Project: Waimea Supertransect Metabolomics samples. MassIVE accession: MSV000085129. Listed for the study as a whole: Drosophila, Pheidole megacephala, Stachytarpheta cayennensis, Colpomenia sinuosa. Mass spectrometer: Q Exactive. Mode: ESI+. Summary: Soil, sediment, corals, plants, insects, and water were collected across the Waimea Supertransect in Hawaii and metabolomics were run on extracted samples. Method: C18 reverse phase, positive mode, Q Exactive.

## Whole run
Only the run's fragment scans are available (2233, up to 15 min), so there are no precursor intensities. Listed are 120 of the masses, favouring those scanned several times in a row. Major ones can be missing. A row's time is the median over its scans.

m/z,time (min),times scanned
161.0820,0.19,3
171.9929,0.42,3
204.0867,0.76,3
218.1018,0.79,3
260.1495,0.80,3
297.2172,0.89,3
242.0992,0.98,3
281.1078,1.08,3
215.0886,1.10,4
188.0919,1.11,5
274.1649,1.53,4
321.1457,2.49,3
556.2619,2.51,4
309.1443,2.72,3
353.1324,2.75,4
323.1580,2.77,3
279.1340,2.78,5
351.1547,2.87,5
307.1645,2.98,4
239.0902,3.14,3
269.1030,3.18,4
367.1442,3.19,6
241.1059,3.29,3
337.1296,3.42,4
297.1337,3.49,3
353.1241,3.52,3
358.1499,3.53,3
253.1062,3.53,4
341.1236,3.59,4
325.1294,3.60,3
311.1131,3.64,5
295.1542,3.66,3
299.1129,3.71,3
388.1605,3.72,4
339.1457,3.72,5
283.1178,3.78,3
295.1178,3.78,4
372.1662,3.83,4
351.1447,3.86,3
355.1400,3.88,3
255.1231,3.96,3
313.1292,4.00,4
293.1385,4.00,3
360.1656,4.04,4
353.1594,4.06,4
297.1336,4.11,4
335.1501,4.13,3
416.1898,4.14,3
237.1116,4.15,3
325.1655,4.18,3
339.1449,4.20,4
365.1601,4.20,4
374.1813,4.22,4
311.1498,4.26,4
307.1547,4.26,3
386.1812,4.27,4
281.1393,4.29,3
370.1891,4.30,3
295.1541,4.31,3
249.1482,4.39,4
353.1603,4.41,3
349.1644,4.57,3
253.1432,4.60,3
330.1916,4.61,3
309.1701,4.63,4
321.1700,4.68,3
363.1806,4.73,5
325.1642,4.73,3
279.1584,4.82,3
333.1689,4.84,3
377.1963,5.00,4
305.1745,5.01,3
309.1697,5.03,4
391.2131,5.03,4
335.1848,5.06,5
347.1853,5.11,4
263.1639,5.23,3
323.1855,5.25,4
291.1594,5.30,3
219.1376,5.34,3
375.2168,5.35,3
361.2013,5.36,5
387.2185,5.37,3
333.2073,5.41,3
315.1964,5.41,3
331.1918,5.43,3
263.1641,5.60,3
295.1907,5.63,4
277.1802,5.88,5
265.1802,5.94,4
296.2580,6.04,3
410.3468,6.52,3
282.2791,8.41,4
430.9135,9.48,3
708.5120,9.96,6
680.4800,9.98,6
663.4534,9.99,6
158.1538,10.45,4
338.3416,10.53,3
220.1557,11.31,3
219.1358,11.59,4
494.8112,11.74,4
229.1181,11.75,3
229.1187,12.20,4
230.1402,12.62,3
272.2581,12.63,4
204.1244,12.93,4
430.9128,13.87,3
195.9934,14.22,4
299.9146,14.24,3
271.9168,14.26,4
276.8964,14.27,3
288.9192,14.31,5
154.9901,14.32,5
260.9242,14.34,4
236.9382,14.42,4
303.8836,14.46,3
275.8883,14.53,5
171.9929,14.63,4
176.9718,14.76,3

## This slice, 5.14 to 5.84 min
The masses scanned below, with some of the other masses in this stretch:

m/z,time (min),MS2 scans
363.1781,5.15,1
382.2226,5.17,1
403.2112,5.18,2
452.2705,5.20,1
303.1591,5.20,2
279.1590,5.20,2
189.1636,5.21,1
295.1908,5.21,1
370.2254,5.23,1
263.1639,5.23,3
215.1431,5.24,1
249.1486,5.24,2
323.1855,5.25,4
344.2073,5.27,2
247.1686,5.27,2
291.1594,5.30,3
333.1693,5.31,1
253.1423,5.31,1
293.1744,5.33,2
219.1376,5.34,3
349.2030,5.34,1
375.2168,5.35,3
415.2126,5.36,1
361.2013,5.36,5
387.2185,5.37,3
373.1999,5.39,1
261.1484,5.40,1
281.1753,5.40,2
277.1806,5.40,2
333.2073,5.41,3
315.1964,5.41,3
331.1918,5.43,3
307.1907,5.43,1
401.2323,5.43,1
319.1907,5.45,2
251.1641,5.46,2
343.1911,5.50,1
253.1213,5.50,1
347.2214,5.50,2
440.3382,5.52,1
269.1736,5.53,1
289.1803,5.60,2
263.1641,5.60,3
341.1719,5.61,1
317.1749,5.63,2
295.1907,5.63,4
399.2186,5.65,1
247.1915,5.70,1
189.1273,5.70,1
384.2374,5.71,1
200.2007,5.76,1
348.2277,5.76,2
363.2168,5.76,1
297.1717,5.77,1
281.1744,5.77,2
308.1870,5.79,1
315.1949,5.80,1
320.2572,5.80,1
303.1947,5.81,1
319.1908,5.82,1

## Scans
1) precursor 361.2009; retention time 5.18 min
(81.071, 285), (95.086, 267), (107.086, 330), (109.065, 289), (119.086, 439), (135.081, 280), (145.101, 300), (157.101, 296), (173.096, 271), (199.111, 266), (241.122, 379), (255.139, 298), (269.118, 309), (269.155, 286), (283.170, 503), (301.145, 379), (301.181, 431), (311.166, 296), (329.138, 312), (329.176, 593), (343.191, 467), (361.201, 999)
Ion formula C21H29O5+; adduct and structure open. (p = 1.00).
Annotated peaks:
  361.201 precursor
  343.191 C21H27O4+ loss of H2O
  329.176 C20H25O4+ loss of CH4O
  311.166 C20H23O3+
  301.181 C19H25O3+ loss of C2H4O2
  301.145 C18H21O4+ loss of C3H8O
  283.170 C19H23O2+ loss of C2H6O3
  269.155 C18H21O2+ loss of C3H8O3
  255.139 C17H19O2+
  241.122 C16H17O2+
  173.096 C12H13O+
  157.101 C12H13+
  145.101 C11H13+
  135.081 C9H11O+
  119.086 C9H11+
  109.065 C7H9O+
  107.086 C8H11+
  95.086 C7H11+
  81.071 C6H9+

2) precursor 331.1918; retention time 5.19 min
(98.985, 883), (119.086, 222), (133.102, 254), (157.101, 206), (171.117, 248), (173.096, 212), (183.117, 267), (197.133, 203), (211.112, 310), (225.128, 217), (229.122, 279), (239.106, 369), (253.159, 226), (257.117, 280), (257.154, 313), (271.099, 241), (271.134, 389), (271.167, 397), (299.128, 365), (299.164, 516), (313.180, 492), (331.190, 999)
Best ion formula, uncertain: C20H27O4+. (p = 0.57).
Annotated peaks:
  331.190 precursor
  313.180 C20H25O3+ loss of H2O
  299.164 C19H23O3+ loss of CH4O
  271.134 C17H19O3+ loss of C3H8O
  257.154 C17H21O2+ loss of C3H6O2
  257.117 C16H17O3+ loss of C4H10O
  253.159 C18H21O+ loss of C2H6O3
  229.122 C15H17O2+
  225.128 C16H17O+
  211.112 C15H15O+
  197.133 C15H17+
  183.117 C14H15+
  173.096 C12H13O+
  171.117 C13H15+
  157.101 C12H13+
  133.102 C10H13+
  119.086 C9H11+
Candidates for C20H26O4 [M+H]+, with the chance of each:
  COC(=O)C12CCC(=O)C=C1CCC1C3CCC(=O)C3(C)CCC12 (5%)
  C=C1C(=O)C23CCC4C(C(=O)OC)CC(=O)CC4(C)C2CCC1C3 (5%)
  none of these (90%)

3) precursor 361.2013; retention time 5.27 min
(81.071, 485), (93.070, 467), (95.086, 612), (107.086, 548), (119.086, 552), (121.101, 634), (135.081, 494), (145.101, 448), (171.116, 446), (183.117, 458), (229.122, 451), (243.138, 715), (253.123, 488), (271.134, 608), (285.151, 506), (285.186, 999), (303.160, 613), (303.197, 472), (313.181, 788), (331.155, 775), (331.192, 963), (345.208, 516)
C21H29O5+; most likely C21H28O5 as [M+H]+. No structure assigned. (p = 0.71).
Annotated peaks:
  331.192 C20H27O4+ loss of CH2O
  331.155 C19H23O5+ loss of C2H6
  313.181 C20H25O3+ loss of CH4O2
  303.197 C19H27O3+ loss of C2H2O2
  303.160 C18H23O4+ loss of C3H6O
  285.186 C19H25O2+ loss of C2H4O3
  285.151 C18H21O3+ loss of C3H8O2
  271.134 C17H19O3+ loss of C4H10O2
  243.138 C16H19O2+
  229.122 C15H17O2+
  183.117 C14H15+
  145.101 C11H13+
  135.081 C9H11O+
  121.101 C9H13+
  119.086 C9H11+
  107.086 C8H11+
  95.086 C7H11+
  93.070 C7H9+
  81.071 C6H9+

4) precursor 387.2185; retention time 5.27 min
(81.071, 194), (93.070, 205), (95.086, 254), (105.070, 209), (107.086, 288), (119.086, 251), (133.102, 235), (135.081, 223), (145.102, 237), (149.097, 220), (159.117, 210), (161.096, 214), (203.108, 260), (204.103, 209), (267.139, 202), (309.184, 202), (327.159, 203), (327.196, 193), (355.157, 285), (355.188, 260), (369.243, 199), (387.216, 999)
Best ion formula, uncertain: C23H31O5+. This scan alone may not settle the call. (p = 0.74).
Annotated peaks:
  387.216 precursor
  327.196 C21H27O3+ loss of C2H4O2
  327.159 C20H23O4+ loss of C3H8O
  309.184 C21H25O2+ loss of C2H6O3
  267.139 C18H19O2+
  203.108 C13H15O2+
  161.096 C11H13O+
  159.117 C12H15+
  149.097 C10H13O+
  145.102 C11H13+
  135.081 C9H11O+
  133.102 C10H13+
  119.086 C9H11+
  107.086 C8H11+
  105.070 C8H9+
  95.086 C7H11+
  93.070 C7H9+
  81.071 C6H9+

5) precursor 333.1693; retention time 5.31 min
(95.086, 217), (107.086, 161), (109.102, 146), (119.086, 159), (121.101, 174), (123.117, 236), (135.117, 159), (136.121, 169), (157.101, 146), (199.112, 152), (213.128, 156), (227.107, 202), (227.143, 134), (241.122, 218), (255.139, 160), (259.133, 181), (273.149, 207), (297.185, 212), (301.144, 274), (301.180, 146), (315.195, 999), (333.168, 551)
Precursor loses CH4O to 301.144, C2H4O2 to 273.149. Fragments with one fitting formula: 157.101 C12H13+, 135.117 C10H15+, 123.117 C9H15+, 121.101 C9H13+, 119.086 C9H11+, 109.102 C8H13+, 107.086 C8H11+, 95.086 C7H11+.

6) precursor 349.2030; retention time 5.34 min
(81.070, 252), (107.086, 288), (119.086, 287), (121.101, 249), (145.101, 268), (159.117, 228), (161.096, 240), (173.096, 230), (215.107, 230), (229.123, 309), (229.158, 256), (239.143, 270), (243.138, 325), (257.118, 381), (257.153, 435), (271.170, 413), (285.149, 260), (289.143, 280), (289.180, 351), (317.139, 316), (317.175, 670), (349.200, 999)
C20H29O5+; most likely C20H28O5 as [M+H]+. No structure assigned. (p = 0.71).
Annotated peaks:
  349.200 precursor
  317.175 C19H25O4+ loss of CH4O
  289.180 C18H25O3+ loss of C2H4O2
  289.143 C17H21O4+ loss of C3H8O
  285.149 C18H21O3+
  271.170 C18H23O2+ loss of C2H6O3
  257.153 C17H21O2+ loss of C3H8O3
  243.138 C16H19O2+
  239.143 C17H19O+
  229.158 C16H21O+
  229.123 C15H17O2+
  215.107 C14H15O2+
  173.096 C12H13O+
  161.096 C11H13O+
  159.117 C12H15+
  145.101 C11H13+
  121.101 C9H13+
  119.086 C9H11+
  107.086 C8H11+
  81.070 C6H9+

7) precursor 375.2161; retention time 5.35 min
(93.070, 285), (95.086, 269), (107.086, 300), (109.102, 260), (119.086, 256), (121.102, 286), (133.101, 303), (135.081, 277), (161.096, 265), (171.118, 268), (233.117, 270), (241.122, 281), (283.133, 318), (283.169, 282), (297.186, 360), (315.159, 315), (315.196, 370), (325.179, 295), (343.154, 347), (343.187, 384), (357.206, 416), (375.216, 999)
Ion formula C22H31O5+; adduct and structure open. (p = 0.99).
Annotated peaks:
  375.216 precursor
  357.206 C22H29O4+ loss of H2O
  325.179 C21H25O3+
  315.196 C20H27O3+ loss of C2H4O2
  315.159 C19H23O4+ loss of C3H8O
  297.186 C20H25O2+ loss of C2H6O3
  283.169 C19H23O2+ loss of C3H8O3
  241.122 C16H17O2+
  233.117 C14H17O3+
  171.118 C13H15+
  161.096 C11H13O+
  135.081 C9H11O+
  133.101 C10H13+
  121.102 C9H13+
  119.086 C9H11+
  109.102 C8H13+
  107.086 C8H11+
  95.086 C7H11+
  93.070 C7H9+
Candidates, with the chance of each:
  Blinin, CC(=O)OCC12CCC(C)C(C)(CCC3=CC(=O)OC3)C1CC(O)C=C2CO as [M+H-H2O]+ (8%)
  COC1=CC(C)C2CC3OC(=O)CC4C(C)=C(OC)CC(C2(C)C1=O)C34C as [M+H]+ (4%)
  none of these (88%)

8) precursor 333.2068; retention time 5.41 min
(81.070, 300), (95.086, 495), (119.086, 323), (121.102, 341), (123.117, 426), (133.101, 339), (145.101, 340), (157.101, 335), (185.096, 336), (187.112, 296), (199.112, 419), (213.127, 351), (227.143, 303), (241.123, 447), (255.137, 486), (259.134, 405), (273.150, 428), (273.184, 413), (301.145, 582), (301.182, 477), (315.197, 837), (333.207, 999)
C20H29O4+; most likely C20H28O4 as [M+H]+. No structure assigned. (p = 0.71).
Annotated peaks:
  333.207 precursor
  315.197 C20H27O3+ loss of H2O
  301.182 C19H25O3+ loss of CH4O
  273.184 C18H25O2+ loss of C2H4O2
  273.150 C17H21O3+ loss of C3H8O
  259.134 C16H19O3+ loss of C4H10O
  255.137 C17H19O2+
  227.143 C16H19O+
  213.127 C15H17O+
  199.112 C14H15O+
  187.112 C13H15O+
  185.096 C13H13O+
  157.101 C12H13+
  145.101 C11H13+
  133.101 C10H13+
  123.117 C9H15+
  121.102 C9H13+
  119.086 C9H11+
  95.086 C7H11+
  81.070 C6H9+

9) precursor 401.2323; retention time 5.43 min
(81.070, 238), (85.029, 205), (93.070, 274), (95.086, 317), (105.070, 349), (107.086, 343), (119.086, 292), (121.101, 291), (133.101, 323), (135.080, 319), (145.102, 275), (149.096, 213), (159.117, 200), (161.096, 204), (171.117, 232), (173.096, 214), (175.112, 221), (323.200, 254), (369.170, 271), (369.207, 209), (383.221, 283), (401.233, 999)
Ion formula C24H33O5+; adduct and structure open. (p = 1.00).
Annotated peaks:
  401.233 precursor
  383.221 C24H31O4+ loss of H2O
  369.207 C23H29O4+ loss of CH4O
  323.200 C22H27O2+ loss of C2H6O3
  175.112 C12H15O+
  173.096 C12H13O+
  171.117 C13H15+
  161.096 C11H13O+
  159.117 C12H15+
  149.096 C10H13O+
  145.102 C11H13+
  135.080 C9H11O+
  133.101 C10H13+
  121.101 C9H13+
  119.086 C9H11+
  107.086 C8H11+
  105.070 C8H9+
  95.086 C7H11+
  93.070 C7H9+
  85.029 C4H5O2+
  81.070 C6H9+

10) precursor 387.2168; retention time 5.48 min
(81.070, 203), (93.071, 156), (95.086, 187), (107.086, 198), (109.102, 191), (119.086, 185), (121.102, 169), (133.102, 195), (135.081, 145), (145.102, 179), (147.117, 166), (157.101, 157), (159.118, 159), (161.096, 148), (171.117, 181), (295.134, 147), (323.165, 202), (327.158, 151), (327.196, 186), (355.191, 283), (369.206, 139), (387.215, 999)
Ion formula C23H31O5+; adduct and structure open. (p = 0.98).
Annotated peaks:
  387.215 precursor
  369.206 C23H29O4+ loss of H2O
  355.191 C22H27O4+ loss of CH4O
  327.196 C21H27O3+ loss of C2H4O2
  327.158 C20H23O4+ loss of C3H8O
  323.165 C21H23O3+
  171.117 C13H15+
  161.096 C11H13O+
  159.118 C12H15+
  157.101 C12H13+
  147.117 C11H15+
  145.102 C11H13+
  135.081 C9H11O+
  133.102 C10H13+
  121.102 C9H13+
  119.086 C9H11+
  109.102 C8H13+
  107.086 C8H11+
  95.086 C7H11+
  93.071 C7H9+
  81.070 C6H9+

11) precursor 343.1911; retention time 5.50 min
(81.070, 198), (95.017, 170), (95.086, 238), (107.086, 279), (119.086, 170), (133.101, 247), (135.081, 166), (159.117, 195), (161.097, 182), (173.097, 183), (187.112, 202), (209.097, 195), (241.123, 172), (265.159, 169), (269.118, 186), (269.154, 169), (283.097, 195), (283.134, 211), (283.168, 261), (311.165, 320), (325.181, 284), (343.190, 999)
Ion formula C21H27O4+; adduct and structure open. (p = 0.97).
Annotated peaks:
  343.190 precursor
  325.181 C21H25O3+ loss of H2O
  311.165 C20H23O3+ loss of CH4O
  283.134 C18H19O3+ loss of C3H8O
  269.154 C18H21O2+ loss of C3H6O2
  269.118 C17H17O3+ loss of C4H10O
  265.159 C19H21O+ loss of C2H6O3
  241.123 C16H17O2+
  209.097 C15H13O+
  187.112 C13H15O+
  173.097 C12H13O+
  161.097 C11H13O+
  159.117 C12H15+
  135.081 C9H11O+
  133.101 C10H13+
  119.086 C9H11+
  107.086 C8H11+
  95.086 C7H11+
  81.070 C6H9+

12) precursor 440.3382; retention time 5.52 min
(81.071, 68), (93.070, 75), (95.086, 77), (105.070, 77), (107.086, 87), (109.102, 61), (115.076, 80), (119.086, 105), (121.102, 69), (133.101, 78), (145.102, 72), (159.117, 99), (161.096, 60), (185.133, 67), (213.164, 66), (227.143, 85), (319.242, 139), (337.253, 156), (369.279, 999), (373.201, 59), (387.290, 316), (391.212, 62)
Cholic Acid, Methyl Ester, COC(=O)CCC(C)C1CCC2C3C(O)CC4CC(O)CCC4(C)C3CC(O)C12C or a close isomer (C25H42O5, [M+NH4]+). (p = 0.91).
Annotated peaks:
  387.290 C25H39O3+ loss of 2 H2O + NH3
  369.279 C25H37O2+
  337.253 C24H33O+
  227.143 C16H19O+
  213.164 C16H21+
  185.133 C14H17+
  161.096 C11H13O+
  159.117 C12H15+
  145.102 C11H13+
  133.101 C10H13+
  121.102 C9H13+
  119.086 C9H11+
  115.076 C6H11O2+
  109.102 C8H13+
  107.086 C8H11+
  105.070 C8H9+
  95.086 C7H11+
  93.070 C7H9+
  81.071 C6H9+
Candidates for C25H42O5 [M+NH4]+, with the chance of each:
  Cholic Acid, Methyl Ester, COC(=O)CCC(C)C1CCC2C3C(O)CC4CC(O)CCC4(C)C3CC(O)C12C (27%)
  CC(CC(C)C1CCC2C3C(O)CC4CC(O)CCC4(C)C3CC(O)C12C)C(=O)O (6%)
  COC(=O)CCC(C)C1CC(O)C2C3C(O)CC4CC(O)CCC4(C)C3CCC12C (3%)
  none of these (64%)

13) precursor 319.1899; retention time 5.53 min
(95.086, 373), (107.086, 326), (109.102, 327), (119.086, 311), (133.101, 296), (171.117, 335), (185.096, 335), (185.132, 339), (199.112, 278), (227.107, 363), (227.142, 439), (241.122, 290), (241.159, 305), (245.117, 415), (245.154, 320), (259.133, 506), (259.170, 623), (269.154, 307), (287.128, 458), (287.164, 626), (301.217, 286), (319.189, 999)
Ion formula C19H27O4+; adduct and structure open. (p = 1.00).
Annotated peaks:
  319.189 precursor
  287.164 C18H23O3+ loss of CH4O
  269.154 C18H21O2+
  259.170 C17H23O2+ loss of C2H4O2
  259.133 C16H19O3+ loss of C3H8O
  245.154 C16H21O2+ loss of C3H6O2
  245.117 C15H17O3+ loss of C4H10O
  241.159 C17H21O+ loss of C2H6O3
  241.122 C16H17O2+
  199.112 C14H15O+
  185.132 C14H17+
  185.096 C13H13O+
  171.117 C13H15+
  133.101 C10H13+
  119.086 C9H11+
  109.102 C8H13+
  107.086 C8H11+
  95.086 C7H11+

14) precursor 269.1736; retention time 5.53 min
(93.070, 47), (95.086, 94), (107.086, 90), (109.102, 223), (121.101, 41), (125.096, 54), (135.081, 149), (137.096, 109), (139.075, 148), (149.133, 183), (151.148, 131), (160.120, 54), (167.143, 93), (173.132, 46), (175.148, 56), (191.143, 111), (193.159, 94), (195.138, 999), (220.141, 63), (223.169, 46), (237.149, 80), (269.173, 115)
C15H25O4+; most likely C15H24O4 as [M+H]+. No structure assigned. (p = 0.91).
Annotated peaks:
  269.173 precursor
  237.149 C14H21O3+ loss of CH4O
  223.169 C14H23O2+ loss of CH2O2
  195.138 C12H19O2+ loss of C3H6O2
  193.159 C13H21O+ loss of C2H4O3
  191.143 C13H19O+ loss of C2H6O3
  175.148 C13H19+ loss of C2H6O4
  173.132 C13H17+
  167.143 C11H19O+
  151.148 C11H19+
  149.133 C11H17+
  139.075 C8H11O2+
  137.096 C9H13O+
  135.081 C9H11O+
  125.096 C8H13O+
  121.101 C9H13+
  109.102 C8H13+
  107.086 C8H11+
  95.086 C7H11+
  93.070 C7H9+

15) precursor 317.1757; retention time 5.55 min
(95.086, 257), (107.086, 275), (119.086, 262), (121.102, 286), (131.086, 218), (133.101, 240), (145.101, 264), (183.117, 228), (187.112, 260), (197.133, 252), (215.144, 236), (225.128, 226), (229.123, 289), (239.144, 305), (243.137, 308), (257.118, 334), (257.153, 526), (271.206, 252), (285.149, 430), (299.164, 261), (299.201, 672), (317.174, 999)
Ion formula C19H25O4+; adduct and structure open. (p = 1.00).
Annotated peaks:
  317.174 precursor
  299.164 C19H23O3+ loss of H2O
  285.149 C18H21O3+ loss of CH4O
  257.153 C17H21O2+ loss of C2H4O2
  257.118 C16H17O3+ loss of C3H8O
  243.137 C16H19O2+ loss of C3H6O2
  239.144 C17H19O+ loss of C2H6O3
  229.123 C15H17O2+ loss of C4H8O2
  225.128 C16H17O+ loss of C3H8O3
  215.144 C15H19O+
  197.133 C15H17+
  187.112 C13H15O+
  183.117 C14H15+
  145.101 C11H13+
  133.101 C10H13+
  131.086 C10H11+
  121.102 C9H13+
  119.086 C9H11+
  107.086 C8H11+
  95.086 C7H11+

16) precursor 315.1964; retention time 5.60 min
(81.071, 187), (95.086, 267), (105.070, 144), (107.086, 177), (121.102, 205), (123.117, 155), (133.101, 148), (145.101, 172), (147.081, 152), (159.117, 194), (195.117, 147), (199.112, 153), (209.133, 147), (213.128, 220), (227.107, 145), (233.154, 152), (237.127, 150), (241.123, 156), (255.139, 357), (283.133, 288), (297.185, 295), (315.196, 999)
Comes out with scan 8, and together they fit one molecule, C20H28O4, as [M+H]+ there and [M+H-H2O]+ here. So this ion is probably C20H27O3+.
Annotated peaks:
  315.196 precursor
  297.185 C20H25O2+ loss of H2O
  255.139 C17H19O2+ loss of C3H8O
  241.123 C16H17O2+ loss of C4H10O
  237.127 C17H17O+
  233.154 C15H21O2+ loss of C5H6O
  227.107 C15H15O2+ loss of C5H12O
  213.128 C15H17O+
  209.133 C16H17+
  199.112 C14H15O+
  195.117 C15H15+
  159.117 C12H15+
  147.081 C10H11O+
  145.101 C11H13+
  133.101 C10H13+
  123.117 C9H15+
  121.102 C9H13+
  107.086 C8H11+
  105.070 C8H9+
  95.086 C7H11+
  81.071 C6H9+

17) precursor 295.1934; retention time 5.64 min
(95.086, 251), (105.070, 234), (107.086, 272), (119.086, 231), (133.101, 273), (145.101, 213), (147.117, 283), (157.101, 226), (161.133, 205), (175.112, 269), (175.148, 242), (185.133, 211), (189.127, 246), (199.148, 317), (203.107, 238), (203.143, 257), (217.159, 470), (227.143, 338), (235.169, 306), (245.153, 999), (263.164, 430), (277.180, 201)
Fragments with one fitting formula: 161.133 C12H17+, 147.117 C11H15+, 145.101 C11H13+, 133.101 C10H13+, 119.086 C9H11+, 107.086 C8H11+, 105.070 C8H9+, 95.086 C7H11+.

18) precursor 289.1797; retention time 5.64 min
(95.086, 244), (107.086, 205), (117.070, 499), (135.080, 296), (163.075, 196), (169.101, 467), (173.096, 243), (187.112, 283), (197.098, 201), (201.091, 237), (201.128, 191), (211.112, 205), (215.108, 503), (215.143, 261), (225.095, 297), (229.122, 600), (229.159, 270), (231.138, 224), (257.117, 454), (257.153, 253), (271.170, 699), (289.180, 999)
Ion formula C18H25O3+; adduct and structure open. (p = 0.98).
Annotated peaks:
  289.180 precursor
  271.170 C18H23O2+ loss of H2O
  257.153 C17H21O2+ loss of CH4O
  231.138 C15H19O2+ loss of C3H6O
  229.159 C16H21O+ loss of C2H4O2
  229.122 C15H17O2+ loss of C3H8O
  215.143 C15H19O+ loss of C3H6O2
  215.108 C14H15O2+ loss of C4H10O
  211.112 C15H15O+
  201.128 C14H17O+ loss of C4H8O2
  201.091 C13H13O2+ loss of C5H12O
  187.112 C13H15O+
  173.096 C12H13O+
  169.101 C13H13+
  163.075 C10H11O2+
  135.080 C9H11O+
  117.070 C9H9+
  107.086 C8H11+
  95.086 C7H11+

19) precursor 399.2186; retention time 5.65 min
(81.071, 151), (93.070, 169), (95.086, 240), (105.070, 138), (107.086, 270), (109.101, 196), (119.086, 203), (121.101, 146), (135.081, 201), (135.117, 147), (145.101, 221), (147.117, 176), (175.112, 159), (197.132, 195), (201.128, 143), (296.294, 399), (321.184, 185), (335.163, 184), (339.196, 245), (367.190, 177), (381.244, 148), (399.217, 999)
Best ion formula, uncertain: C24H31O5+. This scan alone may not settle the call. (p = 0.71).
Annotated peaks:
  399.217 precursor
  367.190 C23H27O4+ loss of CH4O
  339.196 C22H27O3+ loss of C2H4O2
  335.163 C22H23O3+
  321.184 C22H25O2+ loss of C2H6O3
  201.128 C14H17O+
  197.132 C15H17+
  175.112 C12H15O+
  147.117 C11H15+
  145.101 C11H13+
  135.117 C10H15+
  135.081 C9H11O+
  121.101 C9H13+
  119.086 C9H11+
  109.101 C8H13+
  107.086 C8H11+
  105.070 C8H9+
  95.086 C7H11+
  93.070 C7H9+
  81.071 C6H9+
Candidates, with the chance of each:
  Methylprednisolone acetate, CC(=O)OCC(=O)C1(O)CCC2C3CC(C)C4=CC(=O)C=CC4(C)C3C(O)CC21C as [M+H-H2O]+ (21%)
  CCOC(=O)C(=O)C1(O)C(C)CC2C3CCC4=CC(=O)C=CC4(C)C3=CCC21C as [M+H]+ (3%)
  none of these (76%)

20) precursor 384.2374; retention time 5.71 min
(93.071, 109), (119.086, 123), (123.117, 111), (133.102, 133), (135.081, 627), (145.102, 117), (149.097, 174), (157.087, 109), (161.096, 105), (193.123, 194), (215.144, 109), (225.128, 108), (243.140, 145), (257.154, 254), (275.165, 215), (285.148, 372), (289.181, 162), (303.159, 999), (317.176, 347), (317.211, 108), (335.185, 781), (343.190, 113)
C20H34NO6+; most likely C20H30O6 as [M+NH4]+. No structure assigned. (p = 0.96).
Annotated peaks:
  335.185 C19H27O5+
  317.176 C19H25O4+
  303.159 C18H23O4+
  289.181 C18H25O3+
  285.148 C18H21O3+
  275.165 C17H23O3+
  257.154 C17H21O2+
  193.123 C12H17O2+
  161.096 C11H13O+
  157.087 C8H13O3+
  149.097 C10H13O+
  145.102 C11H13+
  135.081 C9H11O+
  133.102 C10H13+
  123.117 C9H15+
  119.086 C9H11+
  93.071 C7H9+

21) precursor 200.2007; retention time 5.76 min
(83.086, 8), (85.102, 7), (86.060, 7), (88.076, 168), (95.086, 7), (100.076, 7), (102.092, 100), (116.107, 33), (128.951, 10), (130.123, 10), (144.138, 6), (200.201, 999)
C12H26NO+; most likely C12H25NO as [M+H]+. No structure assigned. (p = 0.99).
Annotated peaks:
  200.201 precursor
  130.123 C7H16NO+ loss of C5H10
  116.107 C6H14NO+ loss of C6H12
  102.092 C5H12NO+ loss of C7H14
  100.076 C5H10NO+
  88.076 C4H10NO+
  86.060 C4H8NO+
  85.102 C6H13+
  83.086 C6H11+
Candidates for C12H25NO [M+H]+, with the chance of each:
  Dodecanamide, CCCCCCCCCCCC(N)=O (44%)
  N,N-Dimethyldecanamide, CCCCCCCCCC(=O)N(C)C (5%)
  none of these (51%)

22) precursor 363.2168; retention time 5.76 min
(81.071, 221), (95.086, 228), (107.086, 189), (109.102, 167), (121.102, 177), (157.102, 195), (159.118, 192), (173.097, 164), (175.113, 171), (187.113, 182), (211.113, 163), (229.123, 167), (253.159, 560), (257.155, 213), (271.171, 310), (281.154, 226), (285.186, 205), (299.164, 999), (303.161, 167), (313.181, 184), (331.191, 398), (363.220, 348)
C21H31O5+; most likely C21H30O5 as [M+H]+. No structure assigned. (p = 0.83).
Annotated peaks:
  363.220 precursor
  331.191 C20H27O4+ loss of CH4O
  313.181 C20H25O3+
  303.161 C18H23O4+ loss of C3H8O
  299.164 C19H23O3+
  285.186 C19H25O2+ loss of C2H6O3
  281.154 C19H21O2+
  271.171 C18H23O2+ loss of C3H8O3
  257.155 C17H21O2+
  253.159 C18H21O+
  229.123 C15H17O2+
  187.113 C13H15O+
  175.113 C12H15O+
  173.097 C12H13O+
  159.118 C12H15+
  157.102 C12H13+
  121.102 C9H13+
  109.102 C8H13+
  107.086 C8H11+
  95.086 C7H11+
  81.071 C6H9+

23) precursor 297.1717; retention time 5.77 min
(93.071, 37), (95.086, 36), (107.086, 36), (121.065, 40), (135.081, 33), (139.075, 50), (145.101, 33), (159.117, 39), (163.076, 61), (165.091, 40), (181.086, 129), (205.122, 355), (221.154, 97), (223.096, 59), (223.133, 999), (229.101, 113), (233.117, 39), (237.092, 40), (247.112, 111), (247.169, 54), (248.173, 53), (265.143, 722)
C16H25O5+; most likely C16H24O5 as [M+H]+. No structure assigned. (p = 0.89).
Annotated peaks:
  265.143 C15H21O4+ loss of CH4O
  223.133 C13H19O3+ loss of C3H6O2
  223.096 C12H15O4+ loss of C4H10O
  221.154 C14H21O2+ loss of C2H4O3
  205.122 C13H17O2+ loss of C3H8O3
  181.086 C10H13O3+
  165.091 C10H13O2+
  163.076 C10H11O2+
  139.075 C8H11O2+
  121.065 C8H9O+

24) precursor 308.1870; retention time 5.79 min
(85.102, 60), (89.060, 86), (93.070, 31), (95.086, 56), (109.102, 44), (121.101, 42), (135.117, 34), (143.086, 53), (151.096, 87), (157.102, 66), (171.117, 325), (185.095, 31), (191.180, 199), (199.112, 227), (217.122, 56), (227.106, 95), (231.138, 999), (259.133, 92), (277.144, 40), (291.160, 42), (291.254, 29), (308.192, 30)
C17H26NO4+; most likely C17H22O4 as [M+NH4]+. No structure assigned. (p = 0.94).
Annotated peaks:
  291.160 C17H23O4+ loss of NH3
  259.133 C16H19O3+
  231.138 C15H19O2+ loss of C2H7NO2
  227.106 C15H15O2+
  217.122 C14H17O2+ loss of C3H9NO2
  199.112 C14H15O+
  191.180 C14H23+
  171.117 C13H15+
  157.102 C12H13+
  151.096 C6H15O4+
  143.086 C11H11+
  121.101 C9H13+
  109.102 C8H13+
  95.086 C7H11+
  85.102 C6H13+

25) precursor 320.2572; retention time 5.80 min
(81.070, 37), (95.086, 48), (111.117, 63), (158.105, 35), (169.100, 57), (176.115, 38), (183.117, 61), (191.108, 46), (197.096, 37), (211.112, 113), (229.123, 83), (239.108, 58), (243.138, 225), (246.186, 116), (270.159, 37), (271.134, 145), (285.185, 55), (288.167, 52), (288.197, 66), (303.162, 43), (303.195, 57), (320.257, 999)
Fragments with one fitting formula: 111.117 C8H15+, 95.086 C7H11+, 81.070 C6H9+.

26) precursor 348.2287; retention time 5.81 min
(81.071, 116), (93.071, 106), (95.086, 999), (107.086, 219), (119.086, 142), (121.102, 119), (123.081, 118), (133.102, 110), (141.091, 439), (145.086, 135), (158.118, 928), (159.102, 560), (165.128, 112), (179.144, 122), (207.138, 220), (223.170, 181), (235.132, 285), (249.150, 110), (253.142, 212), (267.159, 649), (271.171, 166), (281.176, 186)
Formula candidates: C19H30N3O3+ 0.58. Top candidate: [M+H]+ of C19H29N3O3. Assuming C19H30N3O3+: peaks explained: 271.171 C18H23O2+, 249.150 C15H21O3+, 223.170 C14H23O2+, 207.138 C13H19O2+, 179.144 C12H19O+, 165.128 C11H17O+, 159.102 C8H15O3+, 158.118 C8H16NO2+, 145.086 C7H13O3+, 141.091 C8H13O2+, 133.102 C10H13+, 123.081 C8H11O+, 121.102 C9H13+, 119.086 C9H11+, 107.086 C8H11+, 95.086 C7H11+, 93.071 C7H9+, 81.071 C6H9+.

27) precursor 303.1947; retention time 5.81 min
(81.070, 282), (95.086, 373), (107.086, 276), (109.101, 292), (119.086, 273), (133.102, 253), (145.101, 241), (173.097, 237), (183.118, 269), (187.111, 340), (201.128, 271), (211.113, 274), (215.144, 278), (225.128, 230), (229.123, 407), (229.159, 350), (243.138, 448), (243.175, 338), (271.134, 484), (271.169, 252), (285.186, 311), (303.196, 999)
Ion formula C19H27O3+; adduct and structure open. (p = 1.00).
Annotated peaks:
  303.196 precursor
  285.186 C19H25O2+ loss of H2O
  271.169 C18H23O2+ loss of CH4O
  243.175 C17H23O+ loss of C2H4O2
  243.138 C16H19O2+ loss of C3H8O
  229.159 C16H21O+ loss of C3H6O2
  229.123 C15H17O2+ loss of C4H10O
  225.128 C16H17O+
  215.144 C15H19O+ loss of C4H8O2
  201.128 C14H17O+
  187.111 C13H15O+
  183.118 C14H15+
  173.097 C12H13O+
  145.101 C11H13+
  133.102 C10H13+
  119.086 C9H11+
  109.101 C8H13+
  107.086 C8H11+
  95.086 C7H11+
  81.070 C6H9+

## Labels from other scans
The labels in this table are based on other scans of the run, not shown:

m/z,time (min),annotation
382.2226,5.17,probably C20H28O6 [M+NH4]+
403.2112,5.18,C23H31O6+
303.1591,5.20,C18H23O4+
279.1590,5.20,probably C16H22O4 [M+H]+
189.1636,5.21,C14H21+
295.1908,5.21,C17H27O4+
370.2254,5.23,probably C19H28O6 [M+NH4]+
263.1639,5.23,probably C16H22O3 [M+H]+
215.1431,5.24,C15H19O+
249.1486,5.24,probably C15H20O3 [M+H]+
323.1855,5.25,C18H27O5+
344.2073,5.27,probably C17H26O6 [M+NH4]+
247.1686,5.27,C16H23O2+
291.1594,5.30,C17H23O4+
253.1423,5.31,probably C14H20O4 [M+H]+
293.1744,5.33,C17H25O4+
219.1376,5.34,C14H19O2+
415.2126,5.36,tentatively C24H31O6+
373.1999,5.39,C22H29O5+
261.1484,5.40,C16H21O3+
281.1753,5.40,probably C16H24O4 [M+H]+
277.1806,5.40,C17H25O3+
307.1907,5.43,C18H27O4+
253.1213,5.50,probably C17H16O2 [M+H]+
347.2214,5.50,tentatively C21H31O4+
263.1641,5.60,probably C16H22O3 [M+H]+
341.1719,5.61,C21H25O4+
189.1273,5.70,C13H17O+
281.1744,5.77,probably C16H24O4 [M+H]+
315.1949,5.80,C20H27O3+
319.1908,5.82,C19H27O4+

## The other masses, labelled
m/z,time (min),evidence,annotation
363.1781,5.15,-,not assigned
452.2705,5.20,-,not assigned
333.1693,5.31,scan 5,not assigned
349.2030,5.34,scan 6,probably C20H28O5 [M+H]+
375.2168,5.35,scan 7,C22H31O5+
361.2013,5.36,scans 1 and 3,probably C21H28O5 [M+H]+
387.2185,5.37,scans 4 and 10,tentatively C23H31O5+
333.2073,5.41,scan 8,probably C20H28O4 [M+H]+
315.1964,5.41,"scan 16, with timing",probably [M+H-H2O]+ of the molecule that gives 333.2073 (C20H28O4)
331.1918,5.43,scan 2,tentatively C20H27O4+
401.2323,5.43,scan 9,C24H33O5+
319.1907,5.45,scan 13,C19H27O4+
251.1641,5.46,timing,probably [M+H-H2O]+ of the molecule that gives 269.1736 (C15H24O4)
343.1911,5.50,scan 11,C21H27O4+
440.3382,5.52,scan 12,"Cholic Acid, Methyl Ester or an isomer, C25H42O5 [M+NH4]+"
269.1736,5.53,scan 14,probably C15H24O4 [M+H]+
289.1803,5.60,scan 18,C18H25O3+
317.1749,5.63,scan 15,C19H25O4+
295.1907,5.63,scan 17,not assigned
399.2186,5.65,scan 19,tentatively C24H31O5+
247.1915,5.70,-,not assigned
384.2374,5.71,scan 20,probably C20H30O6 [M+NH4]+
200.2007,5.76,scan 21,probably C12H25NO [M+H]+
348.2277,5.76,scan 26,not assigned
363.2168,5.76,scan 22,probably C21H30O5 [M+H]+
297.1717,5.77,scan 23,probably C16H24O5 [M+H]+
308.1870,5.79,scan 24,probably C17H22O4 [M+NH4]+
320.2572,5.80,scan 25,not assigned
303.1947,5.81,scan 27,C19H27O3+

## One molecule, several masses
- At 5.41 min, 2 masses probably come from one molecule, C20H28O4: 333.2073 [M+H]+ and 315.1964 [M+H-H2O]+.
- At 5.53 min, 2 masses probably come from one molecule, C15H24O4: 269.1736 [M+H]+ and 251.1641 [M+H-H2O]+.